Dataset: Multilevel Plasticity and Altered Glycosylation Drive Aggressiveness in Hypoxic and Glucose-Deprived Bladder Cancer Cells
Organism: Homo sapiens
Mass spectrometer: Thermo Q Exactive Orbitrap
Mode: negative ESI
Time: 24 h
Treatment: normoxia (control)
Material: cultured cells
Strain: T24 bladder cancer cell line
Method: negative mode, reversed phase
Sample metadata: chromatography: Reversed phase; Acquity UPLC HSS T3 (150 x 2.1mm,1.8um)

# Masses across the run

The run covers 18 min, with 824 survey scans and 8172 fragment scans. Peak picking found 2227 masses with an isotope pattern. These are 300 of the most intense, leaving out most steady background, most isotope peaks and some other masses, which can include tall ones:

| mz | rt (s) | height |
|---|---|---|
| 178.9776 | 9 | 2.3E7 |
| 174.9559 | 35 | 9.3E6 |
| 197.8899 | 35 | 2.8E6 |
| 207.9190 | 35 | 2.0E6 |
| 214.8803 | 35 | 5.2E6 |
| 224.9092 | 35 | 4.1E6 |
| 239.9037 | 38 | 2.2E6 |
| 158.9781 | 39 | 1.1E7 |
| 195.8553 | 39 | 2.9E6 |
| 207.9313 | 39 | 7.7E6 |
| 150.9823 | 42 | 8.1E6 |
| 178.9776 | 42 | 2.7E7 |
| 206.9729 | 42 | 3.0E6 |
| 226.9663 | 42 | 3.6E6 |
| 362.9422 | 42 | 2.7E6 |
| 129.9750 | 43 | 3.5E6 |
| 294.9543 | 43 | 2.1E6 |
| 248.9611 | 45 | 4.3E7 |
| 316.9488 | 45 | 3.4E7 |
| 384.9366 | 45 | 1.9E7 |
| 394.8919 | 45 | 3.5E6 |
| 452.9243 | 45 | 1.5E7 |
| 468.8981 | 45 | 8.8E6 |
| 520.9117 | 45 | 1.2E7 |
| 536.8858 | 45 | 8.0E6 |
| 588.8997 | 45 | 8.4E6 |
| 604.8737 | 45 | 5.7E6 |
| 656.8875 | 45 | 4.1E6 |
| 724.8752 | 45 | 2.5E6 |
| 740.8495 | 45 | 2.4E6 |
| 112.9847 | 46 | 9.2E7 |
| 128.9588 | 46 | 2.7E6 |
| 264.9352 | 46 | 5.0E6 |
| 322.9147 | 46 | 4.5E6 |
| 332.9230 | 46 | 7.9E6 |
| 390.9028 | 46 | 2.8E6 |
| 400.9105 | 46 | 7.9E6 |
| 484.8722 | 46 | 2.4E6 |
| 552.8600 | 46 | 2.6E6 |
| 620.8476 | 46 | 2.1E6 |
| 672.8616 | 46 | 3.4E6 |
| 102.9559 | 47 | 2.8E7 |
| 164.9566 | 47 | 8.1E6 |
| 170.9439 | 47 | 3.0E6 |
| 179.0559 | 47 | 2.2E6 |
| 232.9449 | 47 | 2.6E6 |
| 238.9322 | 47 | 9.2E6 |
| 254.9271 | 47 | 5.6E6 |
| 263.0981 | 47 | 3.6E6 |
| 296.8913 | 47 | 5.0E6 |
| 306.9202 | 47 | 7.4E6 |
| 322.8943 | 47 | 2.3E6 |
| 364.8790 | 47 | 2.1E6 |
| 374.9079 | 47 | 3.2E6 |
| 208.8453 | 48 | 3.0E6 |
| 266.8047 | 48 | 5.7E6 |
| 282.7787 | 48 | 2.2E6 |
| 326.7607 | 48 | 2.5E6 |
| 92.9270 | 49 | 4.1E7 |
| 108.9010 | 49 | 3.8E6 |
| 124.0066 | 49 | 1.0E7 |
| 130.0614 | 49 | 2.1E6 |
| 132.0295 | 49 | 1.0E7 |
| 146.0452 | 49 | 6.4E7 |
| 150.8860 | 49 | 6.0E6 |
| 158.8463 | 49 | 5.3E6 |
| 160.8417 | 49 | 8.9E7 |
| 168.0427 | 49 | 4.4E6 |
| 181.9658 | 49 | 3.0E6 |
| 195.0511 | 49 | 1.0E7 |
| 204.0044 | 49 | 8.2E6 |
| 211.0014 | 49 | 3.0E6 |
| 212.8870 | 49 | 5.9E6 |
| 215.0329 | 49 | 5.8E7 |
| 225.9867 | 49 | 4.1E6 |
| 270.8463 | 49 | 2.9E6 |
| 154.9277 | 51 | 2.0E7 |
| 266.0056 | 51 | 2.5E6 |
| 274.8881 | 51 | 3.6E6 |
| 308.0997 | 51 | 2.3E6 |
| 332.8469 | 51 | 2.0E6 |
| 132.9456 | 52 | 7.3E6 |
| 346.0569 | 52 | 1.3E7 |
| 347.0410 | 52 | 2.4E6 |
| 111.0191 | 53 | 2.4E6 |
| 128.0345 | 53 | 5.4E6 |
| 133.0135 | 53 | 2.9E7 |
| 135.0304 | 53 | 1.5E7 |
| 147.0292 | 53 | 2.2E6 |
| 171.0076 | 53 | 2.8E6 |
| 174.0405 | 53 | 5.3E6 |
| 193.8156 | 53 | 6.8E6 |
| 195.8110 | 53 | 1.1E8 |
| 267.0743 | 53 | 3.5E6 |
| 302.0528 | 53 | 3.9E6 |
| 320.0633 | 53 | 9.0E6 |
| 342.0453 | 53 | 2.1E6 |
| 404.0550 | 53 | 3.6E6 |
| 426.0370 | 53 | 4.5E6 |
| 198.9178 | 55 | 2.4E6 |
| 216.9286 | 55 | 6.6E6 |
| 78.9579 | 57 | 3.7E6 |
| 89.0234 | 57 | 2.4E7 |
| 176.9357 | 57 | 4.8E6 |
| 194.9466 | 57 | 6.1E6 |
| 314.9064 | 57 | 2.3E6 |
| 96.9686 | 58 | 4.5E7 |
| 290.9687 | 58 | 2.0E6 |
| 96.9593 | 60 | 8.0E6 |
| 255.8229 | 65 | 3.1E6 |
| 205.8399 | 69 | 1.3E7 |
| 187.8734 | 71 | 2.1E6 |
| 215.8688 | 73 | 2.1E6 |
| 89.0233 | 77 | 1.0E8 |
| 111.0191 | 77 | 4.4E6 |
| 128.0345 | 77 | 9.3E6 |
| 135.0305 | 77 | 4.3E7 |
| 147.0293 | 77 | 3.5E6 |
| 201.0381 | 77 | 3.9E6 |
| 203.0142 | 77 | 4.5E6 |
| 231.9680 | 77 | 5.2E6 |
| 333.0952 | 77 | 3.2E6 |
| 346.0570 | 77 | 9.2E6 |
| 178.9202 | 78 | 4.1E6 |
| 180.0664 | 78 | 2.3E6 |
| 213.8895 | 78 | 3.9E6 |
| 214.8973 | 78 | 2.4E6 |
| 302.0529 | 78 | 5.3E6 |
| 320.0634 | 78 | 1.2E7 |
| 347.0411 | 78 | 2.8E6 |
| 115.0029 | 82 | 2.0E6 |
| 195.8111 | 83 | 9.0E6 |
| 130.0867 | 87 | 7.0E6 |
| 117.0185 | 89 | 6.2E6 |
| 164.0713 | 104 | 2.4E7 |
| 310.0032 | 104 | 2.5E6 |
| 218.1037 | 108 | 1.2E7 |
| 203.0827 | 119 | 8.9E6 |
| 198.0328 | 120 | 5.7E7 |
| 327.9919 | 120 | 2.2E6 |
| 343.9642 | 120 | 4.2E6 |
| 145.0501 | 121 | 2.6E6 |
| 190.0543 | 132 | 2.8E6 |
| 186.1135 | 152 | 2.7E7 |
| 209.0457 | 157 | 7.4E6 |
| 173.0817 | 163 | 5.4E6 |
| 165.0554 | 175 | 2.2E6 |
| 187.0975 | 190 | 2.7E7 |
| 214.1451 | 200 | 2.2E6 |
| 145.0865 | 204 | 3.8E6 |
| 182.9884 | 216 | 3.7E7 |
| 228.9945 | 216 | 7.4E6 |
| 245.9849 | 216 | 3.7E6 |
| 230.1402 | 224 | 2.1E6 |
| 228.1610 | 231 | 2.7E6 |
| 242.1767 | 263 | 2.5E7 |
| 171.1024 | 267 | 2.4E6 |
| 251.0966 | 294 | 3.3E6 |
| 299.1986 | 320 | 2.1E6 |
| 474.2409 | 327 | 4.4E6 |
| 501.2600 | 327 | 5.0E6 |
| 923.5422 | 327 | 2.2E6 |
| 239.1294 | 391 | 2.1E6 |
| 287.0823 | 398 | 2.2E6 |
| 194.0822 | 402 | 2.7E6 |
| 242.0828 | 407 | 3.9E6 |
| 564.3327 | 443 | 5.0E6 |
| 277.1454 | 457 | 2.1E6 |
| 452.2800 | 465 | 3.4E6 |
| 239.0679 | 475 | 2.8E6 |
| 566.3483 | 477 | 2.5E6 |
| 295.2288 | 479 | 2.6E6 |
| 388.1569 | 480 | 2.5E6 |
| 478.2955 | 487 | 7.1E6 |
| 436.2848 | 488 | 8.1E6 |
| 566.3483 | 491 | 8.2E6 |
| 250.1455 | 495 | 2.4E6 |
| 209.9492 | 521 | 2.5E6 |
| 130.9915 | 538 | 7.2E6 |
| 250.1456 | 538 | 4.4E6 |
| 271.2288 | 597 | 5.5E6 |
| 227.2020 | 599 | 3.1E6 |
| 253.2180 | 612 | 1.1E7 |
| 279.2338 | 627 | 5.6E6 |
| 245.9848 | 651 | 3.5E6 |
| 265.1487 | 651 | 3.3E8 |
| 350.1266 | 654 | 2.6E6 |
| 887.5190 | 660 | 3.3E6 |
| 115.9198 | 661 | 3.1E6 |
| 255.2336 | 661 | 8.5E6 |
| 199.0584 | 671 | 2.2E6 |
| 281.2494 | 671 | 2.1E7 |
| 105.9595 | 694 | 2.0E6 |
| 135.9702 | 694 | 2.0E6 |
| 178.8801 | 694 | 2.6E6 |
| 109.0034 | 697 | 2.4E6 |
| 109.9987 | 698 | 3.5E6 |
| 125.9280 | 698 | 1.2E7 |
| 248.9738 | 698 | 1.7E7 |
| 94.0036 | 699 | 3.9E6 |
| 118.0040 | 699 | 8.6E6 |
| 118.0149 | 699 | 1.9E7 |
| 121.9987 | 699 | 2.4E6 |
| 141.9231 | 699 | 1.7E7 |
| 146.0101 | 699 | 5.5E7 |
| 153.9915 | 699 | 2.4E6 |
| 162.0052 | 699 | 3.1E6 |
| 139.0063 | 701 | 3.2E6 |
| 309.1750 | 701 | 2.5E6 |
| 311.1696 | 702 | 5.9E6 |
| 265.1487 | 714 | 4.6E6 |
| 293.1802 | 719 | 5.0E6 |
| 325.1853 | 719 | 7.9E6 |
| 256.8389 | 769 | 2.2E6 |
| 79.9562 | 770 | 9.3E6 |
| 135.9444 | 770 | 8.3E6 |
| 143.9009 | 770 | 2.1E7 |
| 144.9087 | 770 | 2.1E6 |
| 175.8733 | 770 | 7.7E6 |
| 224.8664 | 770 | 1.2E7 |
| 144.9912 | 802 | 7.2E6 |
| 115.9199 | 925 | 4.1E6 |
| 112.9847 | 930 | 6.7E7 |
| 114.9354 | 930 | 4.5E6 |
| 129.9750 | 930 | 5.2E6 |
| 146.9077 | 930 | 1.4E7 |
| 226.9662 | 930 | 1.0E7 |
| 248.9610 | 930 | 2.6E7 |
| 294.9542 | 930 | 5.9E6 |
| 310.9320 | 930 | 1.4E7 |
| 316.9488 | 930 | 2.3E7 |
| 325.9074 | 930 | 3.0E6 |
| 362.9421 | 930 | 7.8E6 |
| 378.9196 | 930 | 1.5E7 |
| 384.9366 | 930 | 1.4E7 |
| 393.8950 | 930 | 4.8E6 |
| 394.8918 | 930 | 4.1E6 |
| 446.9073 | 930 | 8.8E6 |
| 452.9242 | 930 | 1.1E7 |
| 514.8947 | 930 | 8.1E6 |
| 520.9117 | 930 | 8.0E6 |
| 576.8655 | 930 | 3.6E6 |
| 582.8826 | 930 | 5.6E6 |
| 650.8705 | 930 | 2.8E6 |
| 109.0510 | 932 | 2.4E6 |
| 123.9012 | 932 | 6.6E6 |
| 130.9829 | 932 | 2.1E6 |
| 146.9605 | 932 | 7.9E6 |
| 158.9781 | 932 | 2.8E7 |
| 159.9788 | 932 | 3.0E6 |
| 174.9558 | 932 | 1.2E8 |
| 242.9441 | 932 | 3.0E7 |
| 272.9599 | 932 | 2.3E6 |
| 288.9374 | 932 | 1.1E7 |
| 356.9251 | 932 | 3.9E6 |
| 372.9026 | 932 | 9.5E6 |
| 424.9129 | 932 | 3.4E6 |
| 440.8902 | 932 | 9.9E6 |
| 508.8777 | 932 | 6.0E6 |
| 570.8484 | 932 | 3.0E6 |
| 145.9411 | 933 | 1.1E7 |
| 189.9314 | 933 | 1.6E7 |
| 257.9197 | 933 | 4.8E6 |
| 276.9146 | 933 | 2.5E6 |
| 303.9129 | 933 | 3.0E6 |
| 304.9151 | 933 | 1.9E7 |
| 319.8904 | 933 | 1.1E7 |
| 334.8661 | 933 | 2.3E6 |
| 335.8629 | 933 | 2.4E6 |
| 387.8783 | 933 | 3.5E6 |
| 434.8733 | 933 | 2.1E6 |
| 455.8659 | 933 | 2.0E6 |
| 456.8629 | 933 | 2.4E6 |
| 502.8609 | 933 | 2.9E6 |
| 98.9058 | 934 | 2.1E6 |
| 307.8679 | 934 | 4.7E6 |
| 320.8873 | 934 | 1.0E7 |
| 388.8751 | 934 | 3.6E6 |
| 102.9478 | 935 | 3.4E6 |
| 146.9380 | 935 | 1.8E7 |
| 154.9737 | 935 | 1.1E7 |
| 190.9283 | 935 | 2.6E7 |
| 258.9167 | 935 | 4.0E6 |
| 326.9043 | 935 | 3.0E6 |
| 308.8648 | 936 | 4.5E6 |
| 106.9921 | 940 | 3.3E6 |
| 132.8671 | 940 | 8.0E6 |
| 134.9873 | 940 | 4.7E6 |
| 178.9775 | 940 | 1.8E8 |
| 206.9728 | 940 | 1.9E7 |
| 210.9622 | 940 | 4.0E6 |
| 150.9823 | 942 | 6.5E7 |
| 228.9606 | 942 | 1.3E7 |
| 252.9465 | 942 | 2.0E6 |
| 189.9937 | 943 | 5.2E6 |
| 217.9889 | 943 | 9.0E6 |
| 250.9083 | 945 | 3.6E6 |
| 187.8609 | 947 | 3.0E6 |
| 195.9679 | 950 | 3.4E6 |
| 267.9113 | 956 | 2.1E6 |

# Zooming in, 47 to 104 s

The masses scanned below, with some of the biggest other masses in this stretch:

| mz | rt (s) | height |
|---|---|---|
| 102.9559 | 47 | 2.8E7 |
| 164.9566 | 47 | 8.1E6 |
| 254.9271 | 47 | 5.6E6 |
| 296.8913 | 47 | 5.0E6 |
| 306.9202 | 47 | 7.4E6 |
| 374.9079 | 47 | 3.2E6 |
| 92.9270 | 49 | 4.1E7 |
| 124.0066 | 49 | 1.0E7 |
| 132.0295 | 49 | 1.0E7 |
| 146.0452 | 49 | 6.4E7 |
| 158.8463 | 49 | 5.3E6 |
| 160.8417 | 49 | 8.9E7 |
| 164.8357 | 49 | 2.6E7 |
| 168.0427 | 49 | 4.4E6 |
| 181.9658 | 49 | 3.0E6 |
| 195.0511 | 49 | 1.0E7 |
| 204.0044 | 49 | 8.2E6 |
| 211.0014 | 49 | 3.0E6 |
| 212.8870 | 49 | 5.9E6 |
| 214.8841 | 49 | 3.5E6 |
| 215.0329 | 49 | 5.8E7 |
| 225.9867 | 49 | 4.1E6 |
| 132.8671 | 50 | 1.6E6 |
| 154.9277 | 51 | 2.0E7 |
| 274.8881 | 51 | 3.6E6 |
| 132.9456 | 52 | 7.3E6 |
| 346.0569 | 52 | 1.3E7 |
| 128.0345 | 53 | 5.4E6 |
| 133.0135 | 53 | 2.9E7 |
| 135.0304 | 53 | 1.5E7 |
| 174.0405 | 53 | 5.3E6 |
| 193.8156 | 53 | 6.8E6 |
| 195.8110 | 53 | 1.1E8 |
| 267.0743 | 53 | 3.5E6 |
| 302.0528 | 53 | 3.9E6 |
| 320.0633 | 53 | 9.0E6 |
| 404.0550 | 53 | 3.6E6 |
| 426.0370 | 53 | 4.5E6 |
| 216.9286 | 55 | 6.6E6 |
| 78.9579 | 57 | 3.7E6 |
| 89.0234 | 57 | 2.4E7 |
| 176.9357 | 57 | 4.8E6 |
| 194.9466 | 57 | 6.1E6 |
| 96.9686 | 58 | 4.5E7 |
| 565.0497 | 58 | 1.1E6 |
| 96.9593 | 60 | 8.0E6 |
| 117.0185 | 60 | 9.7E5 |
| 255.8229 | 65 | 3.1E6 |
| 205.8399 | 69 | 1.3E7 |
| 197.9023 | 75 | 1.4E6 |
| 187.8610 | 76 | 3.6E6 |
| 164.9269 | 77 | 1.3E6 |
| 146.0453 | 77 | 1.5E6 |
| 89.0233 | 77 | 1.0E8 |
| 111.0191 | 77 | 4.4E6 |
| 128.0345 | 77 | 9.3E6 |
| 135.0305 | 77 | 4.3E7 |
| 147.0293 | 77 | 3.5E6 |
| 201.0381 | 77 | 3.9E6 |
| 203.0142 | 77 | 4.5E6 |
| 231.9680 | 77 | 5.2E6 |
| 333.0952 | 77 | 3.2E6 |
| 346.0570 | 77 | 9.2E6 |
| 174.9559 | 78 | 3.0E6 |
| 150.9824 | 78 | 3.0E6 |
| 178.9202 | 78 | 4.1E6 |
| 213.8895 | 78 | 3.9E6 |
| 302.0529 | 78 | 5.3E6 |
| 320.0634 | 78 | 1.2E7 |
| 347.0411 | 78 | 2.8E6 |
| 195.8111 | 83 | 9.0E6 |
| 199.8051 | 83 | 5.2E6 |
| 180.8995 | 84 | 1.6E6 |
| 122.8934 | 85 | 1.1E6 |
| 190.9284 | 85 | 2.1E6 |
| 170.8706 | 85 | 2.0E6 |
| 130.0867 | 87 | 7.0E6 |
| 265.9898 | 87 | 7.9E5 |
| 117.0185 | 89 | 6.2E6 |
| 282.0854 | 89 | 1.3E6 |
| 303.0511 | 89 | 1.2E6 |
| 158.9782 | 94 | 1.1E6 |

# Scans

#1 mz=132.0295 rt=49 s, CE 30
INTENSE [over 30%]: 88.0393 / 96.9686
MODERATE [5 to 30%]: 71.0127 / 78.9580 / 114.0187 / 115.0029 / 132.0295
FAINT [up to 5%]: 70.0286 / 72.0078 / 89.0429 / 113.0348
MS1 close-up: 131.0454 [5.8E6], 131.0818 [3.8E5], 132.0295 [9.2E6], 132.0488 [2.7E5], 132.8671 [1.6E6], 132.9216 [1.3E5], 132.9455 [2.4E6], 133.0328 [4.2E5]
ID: [M-H]- of C4H7NO4; best candidate, uncertain: Aspartic acid, NC(CC(=O)O)C(=O)O.
Structure candidates for C4H7NO4 [M-H]-, most likely first: Aspartic acid, NC(CC(=O)O)C(=O)O (0.66); none of these (0.34)
Peaks: 71.0127 C3H3O2- (loss of CH3NO2); 88.0393 C3H6NO2- (loss of CO2); 114.0187 C4H4NO3- (loss of H2O); 115.0029 C4H3O4- (loss of NH3); 132.0295 C4H6NO4- (precursor)

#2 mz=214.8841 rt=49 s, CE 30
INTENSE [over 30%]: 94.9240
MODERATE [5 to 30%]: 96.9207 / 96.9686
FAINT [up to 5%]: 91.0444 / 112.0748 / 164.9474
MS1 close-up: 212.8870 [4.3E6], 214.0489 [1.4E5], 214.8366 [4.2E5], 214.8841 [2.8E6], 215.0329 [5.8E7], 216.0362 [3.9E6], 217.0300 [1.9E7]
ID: Reads as inorganic or metal-containing ion. The spectrum may be mixed.

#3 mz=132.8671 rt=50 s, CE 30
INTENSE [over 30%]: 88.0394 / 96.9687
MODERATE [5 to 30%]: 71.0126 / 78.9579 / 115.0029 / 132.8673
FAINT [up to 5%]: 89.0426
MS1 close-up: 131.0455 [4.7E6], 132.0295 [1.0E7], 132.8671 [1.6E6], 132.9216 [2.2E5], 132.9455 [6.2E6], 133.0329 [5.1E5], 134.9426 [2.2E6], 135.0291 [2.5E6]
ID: No annotation. The spectrum may be mixed.

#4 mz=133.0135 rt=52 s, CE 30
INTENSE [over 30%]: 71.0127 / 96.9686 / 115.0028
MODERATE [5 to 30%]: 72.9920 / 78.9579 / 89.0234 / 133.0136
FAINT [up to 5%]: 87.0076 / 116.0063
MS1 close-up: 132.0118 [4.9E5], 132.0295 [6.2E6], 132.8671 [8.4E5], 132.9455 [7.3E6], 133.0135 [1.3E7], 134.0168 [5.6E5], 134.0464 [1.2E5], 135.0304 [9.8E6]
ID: Tentatively Malic acid, O=C(O)CC(O)C(=O)O or a related isomer (C4H6O5, [M-H]-).
Structure candidates for C4H6O5 [M-H]-, most likely first: Malic acid, O=C(O)CC(O)C(=O)O (0.32); 2,4,4-trihydroxybut-3-enoic acid, O=C(O)C(O)C=C(O)O (0.04); none of these (0.64)
Peaks: 71.0127 C3H3O2- (loss of CH2O3); 72.9920 C2HO3- (loss of C2H4O2); 89.0234 C3H5O3- (loss of CO2); 115.0028 C4H3O4- (loss of H2O); 133.0136 C4H5O5- (precursor)

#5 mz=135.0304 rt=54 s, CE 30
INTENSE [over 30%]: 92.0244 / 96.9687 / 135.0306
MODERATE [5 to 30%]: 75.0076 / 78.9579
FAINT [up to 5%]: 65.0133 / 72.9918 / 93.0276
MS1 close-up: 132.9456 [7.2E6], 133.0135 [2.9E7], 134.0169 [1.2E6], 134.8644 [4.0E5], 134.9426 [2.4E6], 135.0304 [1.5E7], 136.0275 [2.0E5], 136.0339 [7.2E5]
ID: The ion is C5H3N4O-.
Peaks: 65.0133 C3HN2- (loss of C2H2N2O); 92.0244 C4H2N3- (loss of HNCO); 135.0306 C5H3N4O- (precursor)

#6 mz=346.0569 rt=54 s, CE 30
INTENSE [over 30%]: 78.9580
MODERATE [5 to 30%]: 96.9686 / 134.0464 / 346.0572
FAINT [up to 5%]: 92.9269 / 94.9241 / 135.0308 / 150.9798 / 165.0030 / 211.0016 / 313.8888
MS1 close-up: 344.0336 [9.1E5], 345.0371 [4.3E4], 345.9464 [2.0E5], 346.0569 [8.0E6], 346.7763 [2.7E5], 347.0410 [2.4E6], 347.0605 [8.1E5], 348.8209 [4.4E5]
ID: Neutral formula C10H14N5O7P ([M-H]-); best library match adenosine 5'-monophosphate, SMILES Nc1ncnc2c1ncn2C1OC(COP(=O)(O)O)C(O)C1O. The spectrum does not separate it from 3'-AMP (Nc1ncnc2c1ncn2C1OC(CO)C(OP(=O)(O)O)C1O).
Peaks: 78.9580 O3P-; 96.9686 H2O4P-; 134.0464 C5H4N5-; 211.0016 C6H4N4O3P-; 346.0572 C10H13N5O7P- (precursor)

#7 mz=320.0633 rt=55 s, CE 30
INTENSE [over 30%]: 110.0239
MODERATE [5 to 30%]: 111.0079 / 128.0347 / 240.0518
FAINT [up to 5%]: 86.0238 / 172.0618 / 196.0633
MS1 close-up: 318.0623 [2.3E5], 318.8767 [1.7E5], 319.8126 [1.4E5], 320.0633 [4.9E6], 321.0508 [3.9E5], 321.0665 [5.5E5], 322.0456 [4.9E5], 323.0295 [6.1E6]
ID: Likely formula C11H15NO10 ([M-H]-, ion C11H14NO10-).
Structure candidates for C11H15NO10 [M-H]-, most likely first: O=C(O)CCC(NC(=O)CC(O)(CC(=O)O)C(=O)O)C(=O)O (0.47); O=C(O)CCC(NC(=O)C(O)(CC(=O)O)CC(=O)O)C(=O)O (0.30); none of these (0.23)
Peaks: 110.0239 C5H4NO2-; 111.0079 C5H3O3-; 128.0347 C5H6NO3-

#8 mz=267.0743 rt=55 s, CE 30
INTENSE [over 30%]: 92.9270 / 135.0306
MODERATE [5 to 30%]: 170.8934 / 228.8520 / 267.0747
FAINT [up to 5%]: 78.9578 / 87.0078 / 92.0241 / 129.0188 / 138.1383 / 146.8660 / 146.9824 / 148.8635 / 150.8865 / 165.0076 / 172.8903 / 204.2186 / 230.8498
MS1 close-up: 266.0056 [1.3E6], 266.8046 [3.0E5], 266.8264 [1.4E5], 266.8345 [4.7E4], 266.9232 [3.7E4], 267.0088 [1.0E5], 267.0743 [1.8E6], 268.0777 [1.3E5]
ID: Tentatively Inosine, O=c1nc[nH]c2c1ncn2C1OC(CO)C(O)C1O or a related isomer (C10H12N4O5, [M-H]-).
Structure candidates for C10H12N4O5 [M-H]-, most likely first: Inosine, O=c1nc[nH]c2c1ncn2C1OC(CO)C(O)C1O (0.25); O=C1N=CN=C2C1C=NN2C1OC(CO)C(O)C1O (0.07); 2-(hydroxymethyl)-5-(7H-purin-6-yloxy)oxolane-3,4-diol, OCC1OC(Oc2ncnc3nc[nH]c23)C(O)C1O (0.04); 2-(hydroxymethyl)-5-(2-hydroxypurin-9-yl)oxolane-3,4-diol, O=c1nc2c(c[nH]1)ncn2C1OC(CO)C(O)C1O (0.04); 2-(6-hydroxypurin-9-yl)oxane-3,4,5-triol, Oc1ncnc2c1ncn2C1OCC(O)C(O)C1O (0.04); none of these (0.56)
Peaks: 135.0306 C5H3N4O-; 267.0747 C10H11N4O5- (precursor)

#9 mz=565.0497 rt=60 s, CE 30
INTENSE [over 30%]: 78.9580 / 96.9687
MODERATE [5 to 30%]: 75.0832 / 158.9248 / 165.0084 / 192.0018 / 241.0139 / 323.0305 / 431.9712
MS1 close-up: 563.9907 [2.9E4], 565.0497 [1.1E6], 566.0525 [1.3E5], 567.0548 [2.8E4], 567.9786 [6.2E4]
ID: Level 3: C15H24N2O17P2 | [M-H]- | Uridine diphosphate glucose or isomer | O=c1nc(O)ccn1C1OC(COP(=O)(O)OP(=O)(O)OC2OC(CO)C(O)C(O)C2O)C(O)C1O.
Peaks: 78.9580 O3P-; 96.9687 H2O4P-; 323.0305 C14H12O7P-

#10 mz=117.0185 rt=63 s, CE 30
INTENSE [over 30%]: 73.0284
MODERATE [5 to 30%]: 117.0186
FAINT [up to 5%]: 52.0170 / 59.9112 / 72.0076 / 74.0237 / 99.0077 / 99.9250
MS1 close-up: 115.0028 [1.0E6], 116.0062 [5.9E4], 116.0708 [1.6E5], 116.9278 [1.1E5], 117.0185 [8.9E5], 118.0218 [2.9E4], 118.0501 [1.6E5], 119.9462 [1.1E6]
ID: Precursor loses CO2 to 73.0284.

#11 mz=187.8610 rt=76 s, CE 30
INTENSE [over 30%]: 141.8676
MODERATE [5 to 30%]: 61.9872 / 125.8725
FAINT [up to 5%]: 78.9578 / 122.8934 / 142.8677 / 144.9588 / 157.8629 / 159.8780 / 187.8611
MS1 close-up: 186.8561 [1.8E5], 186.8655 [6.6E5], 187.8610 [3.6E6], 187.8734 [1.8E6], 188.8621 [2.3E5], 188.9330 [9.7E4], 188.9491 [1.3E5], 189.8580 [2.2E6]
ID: Reads as inorganic or metal-containing ion.

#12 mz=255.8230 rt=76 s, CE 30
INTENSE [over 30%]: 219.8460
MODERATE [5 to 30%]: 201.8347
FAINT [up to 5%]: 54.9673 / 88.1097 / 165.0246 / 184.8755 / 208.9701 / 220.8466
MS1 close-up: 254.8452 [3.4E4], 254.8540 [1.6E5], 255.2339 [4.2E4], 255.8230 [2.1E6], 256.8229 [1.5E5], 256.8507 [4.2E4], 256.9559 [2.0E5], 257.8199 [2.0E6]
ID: Reads as inorganic or metal-containing ion.

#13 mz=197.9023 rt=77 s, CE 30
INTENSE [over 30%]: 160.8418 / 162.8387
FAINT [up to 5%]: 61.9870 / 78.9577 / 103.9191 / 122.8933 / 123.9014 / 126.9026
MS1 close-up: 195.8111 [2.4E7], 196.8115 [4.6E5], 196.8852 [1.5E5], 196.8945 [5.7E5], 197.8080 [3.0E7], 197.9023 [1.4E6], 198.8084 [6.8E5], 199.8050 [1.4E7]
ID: Reads as inorganic or metal-containing ion. The spectrum may be mixed.

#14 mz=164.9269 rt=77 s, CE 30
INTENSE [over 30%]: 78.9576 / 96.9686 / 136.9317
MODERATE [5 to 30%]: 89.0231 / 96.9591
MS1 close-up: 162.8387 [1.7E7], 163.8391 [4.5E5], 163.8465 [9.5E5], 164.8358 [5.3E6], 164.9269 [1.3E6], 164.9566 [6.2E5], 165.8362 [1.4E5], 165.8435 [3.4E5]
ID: Reads as inorganic or metal-containing ion. The spectrum may be mixed.

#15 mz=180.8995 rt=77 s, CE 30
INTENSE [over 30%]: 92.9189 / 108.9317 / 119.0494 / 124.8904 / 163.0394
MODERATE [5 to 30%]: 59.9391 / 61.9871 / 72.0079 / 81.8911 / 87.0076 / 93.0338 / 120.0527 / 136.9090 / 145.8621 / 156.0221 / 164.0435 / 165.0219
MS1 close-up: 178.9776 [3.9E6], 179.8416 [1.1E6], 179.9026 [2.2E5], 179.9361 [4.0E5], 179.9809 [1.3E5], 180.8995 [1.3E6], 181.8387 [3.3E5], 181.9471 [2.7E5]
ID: Reads as inorganic or metal-containing ion. A better scan would help confirm this.

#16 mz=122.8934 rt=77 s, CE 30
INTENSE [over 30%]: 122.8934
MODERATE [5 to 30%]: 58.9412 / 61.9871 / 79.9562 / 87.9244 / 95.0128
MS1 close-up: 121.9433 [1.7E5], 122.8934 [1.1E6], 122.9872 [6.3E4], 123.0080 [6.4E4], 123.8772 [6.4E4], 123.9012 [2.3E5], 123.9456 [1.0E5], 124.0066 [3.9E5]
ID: Reads as inorganic or metal-containing ion.

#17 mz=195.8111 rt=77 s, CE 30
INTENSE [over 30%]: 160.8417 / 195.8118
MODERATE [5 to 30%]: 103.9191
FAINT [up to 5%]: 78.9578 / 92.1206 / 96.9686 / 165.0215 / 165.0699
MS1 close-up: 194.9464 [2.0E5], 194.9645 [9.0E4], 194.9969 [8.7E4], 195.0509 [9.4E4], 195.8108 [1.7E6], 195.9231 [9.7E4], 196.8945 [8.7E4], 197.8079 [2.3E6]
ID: Reads as inorganic or metal-containing ion.

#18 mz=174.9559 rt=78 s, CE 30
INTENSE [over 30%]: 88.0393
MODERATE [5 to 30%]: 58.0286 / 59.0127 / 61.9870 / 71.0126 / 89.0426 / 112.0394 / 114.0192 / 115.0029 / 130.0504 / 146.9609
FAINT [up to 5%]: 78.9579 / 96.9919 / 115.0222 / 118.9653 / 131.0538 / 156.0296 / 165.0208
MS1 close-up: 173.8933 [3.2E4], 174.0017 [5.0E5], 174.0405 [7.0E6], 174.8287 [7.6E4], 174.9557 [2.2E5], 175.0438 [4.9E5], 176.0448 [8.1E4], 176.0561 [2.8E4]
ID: Likely calcium adduct ion: CaC3H3O6-. A better scan would help confirm this. The spectrum may be mixed.

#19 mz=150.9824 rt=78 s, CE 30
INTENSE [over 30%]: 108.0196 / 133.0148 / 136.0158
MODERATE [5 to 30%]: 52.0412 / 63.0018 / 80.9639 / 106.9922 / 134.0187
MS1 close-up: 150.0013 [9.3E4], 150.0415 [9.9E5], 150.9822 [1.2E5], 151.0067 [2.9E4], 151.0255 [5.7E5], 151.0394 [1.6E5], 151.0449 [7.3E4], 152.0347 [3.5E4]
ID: Not annotated. The spectrum may be mixed.

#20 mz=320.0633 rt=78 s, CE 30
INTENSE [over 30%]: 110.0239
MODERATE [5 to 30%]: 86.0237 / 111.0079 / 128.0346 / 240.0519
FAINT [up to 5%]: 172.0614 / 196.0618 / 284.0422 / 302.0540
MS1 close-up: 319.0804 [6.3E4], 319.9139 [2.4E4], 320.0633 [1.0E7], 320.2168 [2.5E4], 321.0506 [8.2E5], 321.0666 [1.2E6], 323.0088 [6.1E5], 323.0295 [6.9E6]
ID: Likely formula C11H15NO10 ([M-H]-, ion C11H14NO10-).
Structure candidates for C11H15NO10 [M-H]-, most likely first: O=C(O)CCC(NC(=O)CC(O)(CC(=O)O)C(=O)O)C(=O)O (0.47); O=C(O)CCC(NC(=O)C(O)(CC(=O)O)CC(=O)O)C(=O)O (0.30); none of these (0.23)
Peaks: 86.0237 C3H4NO2-; 110.0239 C5H4NO2-; 111.0079 C5H3O3-; 128.0346 C5H6NO3-

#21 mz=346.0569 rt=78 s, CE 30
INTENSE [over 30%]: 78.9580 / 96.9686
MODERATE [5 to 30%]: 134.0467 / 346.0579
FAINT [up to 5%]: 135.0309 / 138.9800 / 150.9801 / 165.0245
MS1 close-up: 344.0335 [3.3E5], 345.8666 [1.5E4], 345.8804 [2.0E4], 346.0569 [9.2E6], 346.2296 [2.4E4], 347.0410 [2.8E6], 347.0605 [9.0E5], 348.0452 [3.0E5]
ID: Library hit: adenosine 5'-monophosphate; C10H14N5O7P; [M-H]-; Nc1ncnc2c1ncn2C1OC(COP(=O)(O)O)C(O)C1O. Could also be 2'-Deoxyguanosine 5'-monophosphate (Nc1nc(=O)c2ncn(C3CC(O)C(COP(=O)(O)O)O3)c2[nH]1).
Peaks: 78.9580 O3P-; 96.9686 H2O4P-; 134.0467 C5H4N5-; 346.0579 C10H13N5O7P- (precursor)

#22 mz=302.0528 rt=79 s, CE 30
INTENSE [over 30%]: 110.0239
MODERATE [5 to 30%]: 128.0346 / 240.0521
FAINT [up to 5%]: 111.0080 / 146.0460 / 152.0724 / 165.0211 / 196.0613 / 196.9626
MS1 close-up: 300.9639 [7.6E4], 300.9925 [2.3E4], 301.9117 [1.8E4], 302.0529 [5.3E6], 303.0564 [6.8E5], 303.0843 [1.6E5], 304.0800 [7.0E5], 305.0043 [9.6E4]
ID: Likely formula C11H13NO9 ([M-H]-, ion C11H12NO9-).
Structure candidates for C11H13NO9 [M-H]-, most likely first: O=C(O)CCC(C(=O)O)N1C(=O)CC(O)(CC(=O)O)C1=O (0.12); O=C(O)C=C(CC(=O)NC(CCC(=O)O)C(=O)O)C(=O)O (in silico) (0.11); none of these (0.77)
Peaks: 110.0239 C5H4NO2-; 128.0346 C5H6NO3-

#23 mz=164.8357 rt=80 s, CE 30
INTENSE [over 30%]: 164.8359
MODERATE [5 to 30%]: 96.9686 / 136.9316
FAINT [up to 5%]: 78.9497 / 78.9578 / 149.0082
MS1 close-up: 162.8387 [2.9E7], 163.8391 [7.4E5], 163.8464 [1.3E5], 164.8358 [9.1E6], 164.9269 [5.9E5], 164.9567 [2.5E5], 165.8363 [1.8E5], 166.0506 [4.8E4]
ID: Reads as inorganic or metal-containing ion. A better scan would help confirm this.

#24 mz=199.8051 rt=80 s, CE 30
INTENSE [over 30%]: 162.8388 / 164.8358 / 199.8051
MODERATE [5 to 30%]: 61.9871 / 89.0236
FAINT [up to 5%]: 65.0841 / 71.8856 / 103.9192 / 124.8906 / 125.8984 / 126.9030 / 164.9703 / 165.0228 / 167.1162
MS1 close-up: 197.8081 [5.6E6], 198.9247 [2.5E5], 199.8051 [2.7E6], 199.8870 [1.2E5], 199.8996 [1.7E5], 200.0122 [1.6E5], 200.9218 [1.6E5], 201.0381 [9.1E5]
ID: Reads as inorganic or metal-containing ion. A better scan would help confirm this.

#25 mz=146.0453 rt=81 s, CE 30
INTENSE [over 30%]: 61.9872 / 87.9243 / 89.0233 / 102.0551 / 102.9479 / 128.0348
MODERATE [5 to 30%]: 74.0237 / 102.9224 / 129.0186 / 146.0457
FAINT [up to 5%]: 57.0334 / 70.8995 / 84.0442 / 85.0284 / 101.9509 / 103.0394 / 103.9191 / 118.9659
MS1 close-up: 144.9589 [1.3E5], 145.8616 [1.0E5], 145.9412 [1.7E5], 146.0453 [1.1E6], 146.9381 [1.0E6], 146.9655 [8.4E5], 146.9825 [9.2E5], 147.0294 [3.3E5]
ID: Precursor loses NH3 to 129.0186, H2O to 128.0348, CO2 to 102.0551.

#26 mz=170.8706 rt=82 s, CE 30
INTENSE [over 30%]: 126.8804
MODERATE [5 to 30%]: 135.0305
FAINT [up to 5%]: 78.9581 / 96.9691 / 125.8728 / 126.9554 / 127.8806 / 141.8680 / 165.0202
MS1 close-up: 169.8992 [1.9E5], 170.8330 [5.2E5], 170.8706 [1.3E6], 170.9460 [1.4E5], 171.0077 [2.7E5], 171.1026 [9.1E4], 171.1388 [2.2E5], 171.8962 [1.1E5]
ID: Reads as inorganic or metal-containing ion. The spectrum may be mixed.

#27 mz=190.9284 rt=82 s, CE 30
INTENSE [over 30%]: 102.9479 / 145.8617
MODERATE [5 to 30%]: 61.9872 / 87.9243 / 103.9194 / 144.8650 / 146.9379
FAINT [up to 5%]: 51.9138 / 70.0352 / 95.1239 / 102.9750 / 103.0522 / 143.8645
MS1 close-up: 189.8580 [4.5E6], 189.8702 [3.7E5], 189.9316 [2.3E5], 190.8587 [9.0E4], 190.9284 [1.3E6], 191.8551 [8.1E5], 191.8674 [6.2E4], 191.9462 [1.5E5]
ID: Reads as inorganic or metal-containing ion.

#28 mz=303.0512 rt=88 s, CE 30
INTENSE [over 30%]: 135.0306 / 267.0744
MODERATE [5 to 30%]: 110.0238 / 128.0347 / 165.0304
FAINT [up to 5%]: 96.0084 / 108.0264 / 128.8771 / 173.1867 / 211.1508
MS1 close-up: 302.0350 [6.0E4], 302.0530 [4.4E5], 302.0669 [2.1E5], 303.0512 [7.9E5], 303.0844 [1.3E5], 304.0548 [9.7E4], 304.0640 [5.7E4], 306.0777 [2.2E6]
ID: [M+Cl]- of C10H12N4O5; best candidate, uncertain: Inosine, O=c1nc[nH]c2c1ncn2C1OC(CO)C(O)C1O.
Structure candidates for C10H12N4O5 [M+Cl]-, most likely first: Inosine, O=c1nc[nH]c2c1ncn2C1OC(CO)C(O)C1O (0.57); none of these (0.43)
Peaks: 96.0084 C4H2NO2-; 110.0238 C5H4NO2-; 128.0347 C5H6NO3-; 135.0306 C5H3N4O-; 165.0304 C7H5N2O3-

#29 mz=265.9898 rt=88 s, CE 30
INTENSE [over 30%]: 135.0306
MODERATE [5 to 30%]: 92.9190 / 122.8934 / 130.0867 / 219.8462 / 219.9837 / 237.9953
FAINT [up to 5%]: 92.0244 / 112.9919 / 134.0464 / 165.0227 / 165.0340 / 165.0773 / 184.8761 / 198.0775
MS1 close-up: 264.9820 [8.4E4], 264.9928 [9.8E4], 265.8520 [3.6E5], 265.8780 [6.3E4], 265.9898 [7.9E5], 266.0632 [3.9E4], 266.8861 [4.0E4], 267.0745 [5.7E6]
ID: No annotation.

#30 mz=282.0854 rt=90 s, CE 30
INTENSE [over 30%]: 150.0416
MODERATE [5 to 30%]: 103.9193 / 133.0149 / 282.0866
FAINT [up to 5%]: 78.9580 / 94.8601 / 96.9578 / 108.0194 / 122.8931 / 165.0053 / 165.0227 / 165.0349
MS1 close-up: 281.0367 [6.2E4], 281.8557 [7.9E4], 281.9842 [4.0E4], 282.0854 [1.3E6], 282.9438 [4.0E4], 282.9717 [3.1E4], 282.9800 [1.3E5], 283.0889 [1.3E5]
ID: [M-H]- of C10H13N5O5, probably Guanosine, Nc1nc2c(ncn2C2OC(CO)C(O)C2O)c(=O)[nH]1. Likely class: Purine nucleosides.
Structure candidates for C10H13N5O5 [M-H]-, most likely first: Guanosine, Nc1nc2c(ncn2C2OC(CO)C(O)C2O)c(=O)[nH]1 (0.81); none of these (0.19)
Peaks: 150.0416 C5H4N5O-

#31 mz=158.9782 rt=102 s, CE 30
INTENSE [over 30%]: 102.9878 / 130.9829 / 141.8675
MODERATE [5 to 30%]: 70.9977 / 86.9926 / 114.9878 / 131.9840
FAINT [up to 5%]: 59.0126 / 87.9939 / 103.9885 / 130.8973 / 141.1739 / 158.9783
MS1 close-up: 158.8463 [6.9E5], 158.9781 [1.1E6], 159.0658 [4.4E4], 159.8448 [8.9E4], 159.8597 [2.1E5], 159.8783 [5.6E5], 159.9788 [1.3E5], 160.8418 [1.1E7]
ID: Likely magnesium adduct ion: MgC3H3O6-. A better scan would help confirm this.

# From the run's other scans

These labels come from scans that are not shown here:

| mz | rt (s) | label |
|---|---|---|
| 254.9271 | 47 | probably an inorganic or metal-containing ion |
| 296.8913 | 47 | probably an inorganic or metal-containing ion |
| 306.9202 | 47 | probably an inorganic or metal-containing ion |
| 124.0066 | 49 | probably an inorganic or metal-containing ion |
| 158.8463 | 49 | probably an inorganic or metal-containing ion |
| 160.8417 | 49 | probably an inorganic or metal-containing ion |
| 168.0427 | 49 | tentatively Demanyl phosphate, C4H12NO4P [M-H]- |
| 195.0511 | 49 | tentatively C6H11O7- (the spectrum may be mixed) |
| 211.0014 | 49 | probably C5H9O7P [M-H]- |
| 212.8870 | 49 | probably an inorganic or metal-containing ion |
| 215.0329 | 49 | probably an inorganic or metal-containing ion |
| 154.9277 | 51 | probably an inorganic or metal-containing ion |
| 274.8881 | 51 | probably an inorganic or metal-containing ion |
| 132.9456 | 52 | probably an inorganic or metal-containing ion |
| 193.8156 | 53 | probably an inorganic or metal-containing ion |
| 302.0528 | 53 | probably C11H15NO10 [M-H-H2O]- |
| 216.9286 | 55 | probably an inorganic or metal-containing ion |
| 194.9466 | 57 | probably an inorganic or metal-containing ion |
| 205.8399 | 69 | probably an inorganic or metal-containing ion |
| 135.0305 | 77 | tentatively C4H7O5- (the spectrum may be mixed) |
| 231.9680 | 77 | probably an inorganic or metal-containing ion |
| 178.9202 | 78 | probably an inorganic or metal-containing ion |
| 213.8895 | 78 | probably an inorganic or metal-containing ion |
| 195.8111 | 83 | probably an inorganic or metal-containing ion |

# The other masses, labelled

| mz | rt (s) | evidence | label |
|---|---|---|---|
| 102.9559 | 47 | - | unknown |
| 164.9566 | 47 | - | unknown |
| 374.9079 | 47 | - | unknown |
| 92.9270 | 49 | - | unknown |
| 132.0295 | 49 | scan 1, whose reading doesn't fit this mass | unknown |
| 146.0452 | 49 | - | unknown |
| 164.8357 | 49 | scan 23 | probably an inorganic or metal-containing ion |
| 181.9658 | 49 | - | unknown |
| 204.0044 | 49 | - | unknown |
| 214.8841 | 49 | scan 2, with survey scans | probably an isotope peak of 212.8870 |
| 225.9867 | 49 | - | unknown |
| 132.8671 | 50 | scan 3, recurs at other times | unknown (perhaps background, or a peak's tail) |
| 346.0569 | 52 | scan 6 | putatively adenosine 5'-monophosphate or an isomer, C10H14N5O7P [M-H]- |
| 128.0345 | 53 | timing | probably an in-source fragment of the molecule that gives 320.0633 (C11H15NO10) |
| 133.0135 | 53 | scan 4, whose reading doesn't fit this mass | unknown |
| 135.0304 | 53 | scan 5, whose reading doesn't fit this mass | unknown |
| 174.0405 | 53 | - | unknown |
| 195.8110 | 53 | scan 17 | probably an inorganic or metal-containing ion |
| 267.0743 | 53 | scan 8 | tentatively Inosine or an isomer, C10H12N4O5 [M-H]- |
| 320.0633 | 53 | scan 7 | probably C11H15NO10 [M-H]- |
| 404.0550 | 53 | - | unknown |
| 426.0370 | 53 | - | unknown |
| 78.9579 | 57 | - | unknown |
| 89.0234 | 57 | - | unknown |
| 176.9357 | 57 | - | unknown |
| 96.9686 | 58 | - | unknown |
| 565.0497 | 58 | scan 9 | tentatively Uridine diphosphate glucose or an isomer, C15H24N2O17P2 [M-H]- |
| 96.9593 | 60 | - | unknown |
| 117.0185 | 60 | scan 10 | unknown |
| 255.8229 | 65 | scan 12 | probably an inorganic or metal-containing ion |
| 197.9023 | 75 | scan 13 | probably an inorganic or metal-containing ion |
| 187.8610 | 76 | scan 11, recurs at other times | probably an inorganic or metal-containing ion (perhaps background, or a peak's tail) |
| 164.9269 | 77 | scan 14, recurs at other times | probably an inorganic or metal-containing ion (perhaps background, or a peak's tail) |
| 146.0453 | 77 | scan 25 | unknown |
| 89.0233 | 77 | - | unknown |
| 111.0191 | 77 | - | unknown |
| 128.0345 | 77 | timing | probably an in-source fragment of the molecule that gives 320.0634 (C11H15NO10) |
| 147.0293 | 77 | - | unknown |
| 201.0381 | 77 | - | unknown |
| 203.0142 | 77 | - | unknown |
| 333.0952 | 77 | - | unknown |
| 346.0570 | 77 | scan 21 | putatively adenosine 5'-monophosphate or an isomer, C10H14N5O7P [M-H]- |
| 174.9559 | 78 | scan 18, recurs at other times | probably a calcium adduct ion (perhaps background, or a peak's tail) |
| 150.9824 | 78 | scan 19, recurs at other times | unknown (perhaps background, or a peak's tail) |
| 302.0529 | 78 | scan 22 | probably C11H13NO9 [M-H]- |
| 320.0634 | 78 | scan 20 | probably C11H15NO10 [M-H]- |
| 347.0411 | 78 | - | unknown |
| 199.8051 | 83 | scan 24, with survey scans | probably an isotope peak of 197.8081 |
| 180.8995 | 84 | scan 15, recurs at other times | probably an inorganic or metal-containing ion (perhaps background, or a peak's tail) |
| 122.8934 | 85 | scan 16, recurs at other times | probably an inorganic or metal-containing ion (perhaps background, or a peak's tail) |
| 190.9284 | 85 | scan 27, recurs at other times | probably an inorganic or metal-containing ion (perhaps background, or a peak's tail) |
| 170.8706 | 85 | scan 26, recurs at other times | probably an inorganic or metal-containing ion (perhaps background, or a peak's tail) |
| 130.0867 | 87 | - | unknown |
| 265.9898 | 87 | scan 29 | unknown |
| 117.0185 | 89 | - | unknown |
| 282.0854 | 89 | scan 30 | likely Guanosine, C10H13N5O5 [M-H]- |
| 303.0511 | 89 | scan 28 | tentatively Inosine, C10H12N4O5 [M+Cl]- |
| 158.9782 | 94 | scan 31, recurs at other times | probably a magnesium adduct ion (perhaps background, or a peak's tail) |

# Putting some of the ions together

- At 53 s, 2 masses probably come from one molecule, C11H15NO10: 320.0633 [M-H]- and 128.0345 fragment.
- At 78 s, 2 masses probably come from one molecule, C11H15NO10: 320.0634 [M-H]- and 128.0345 fragment.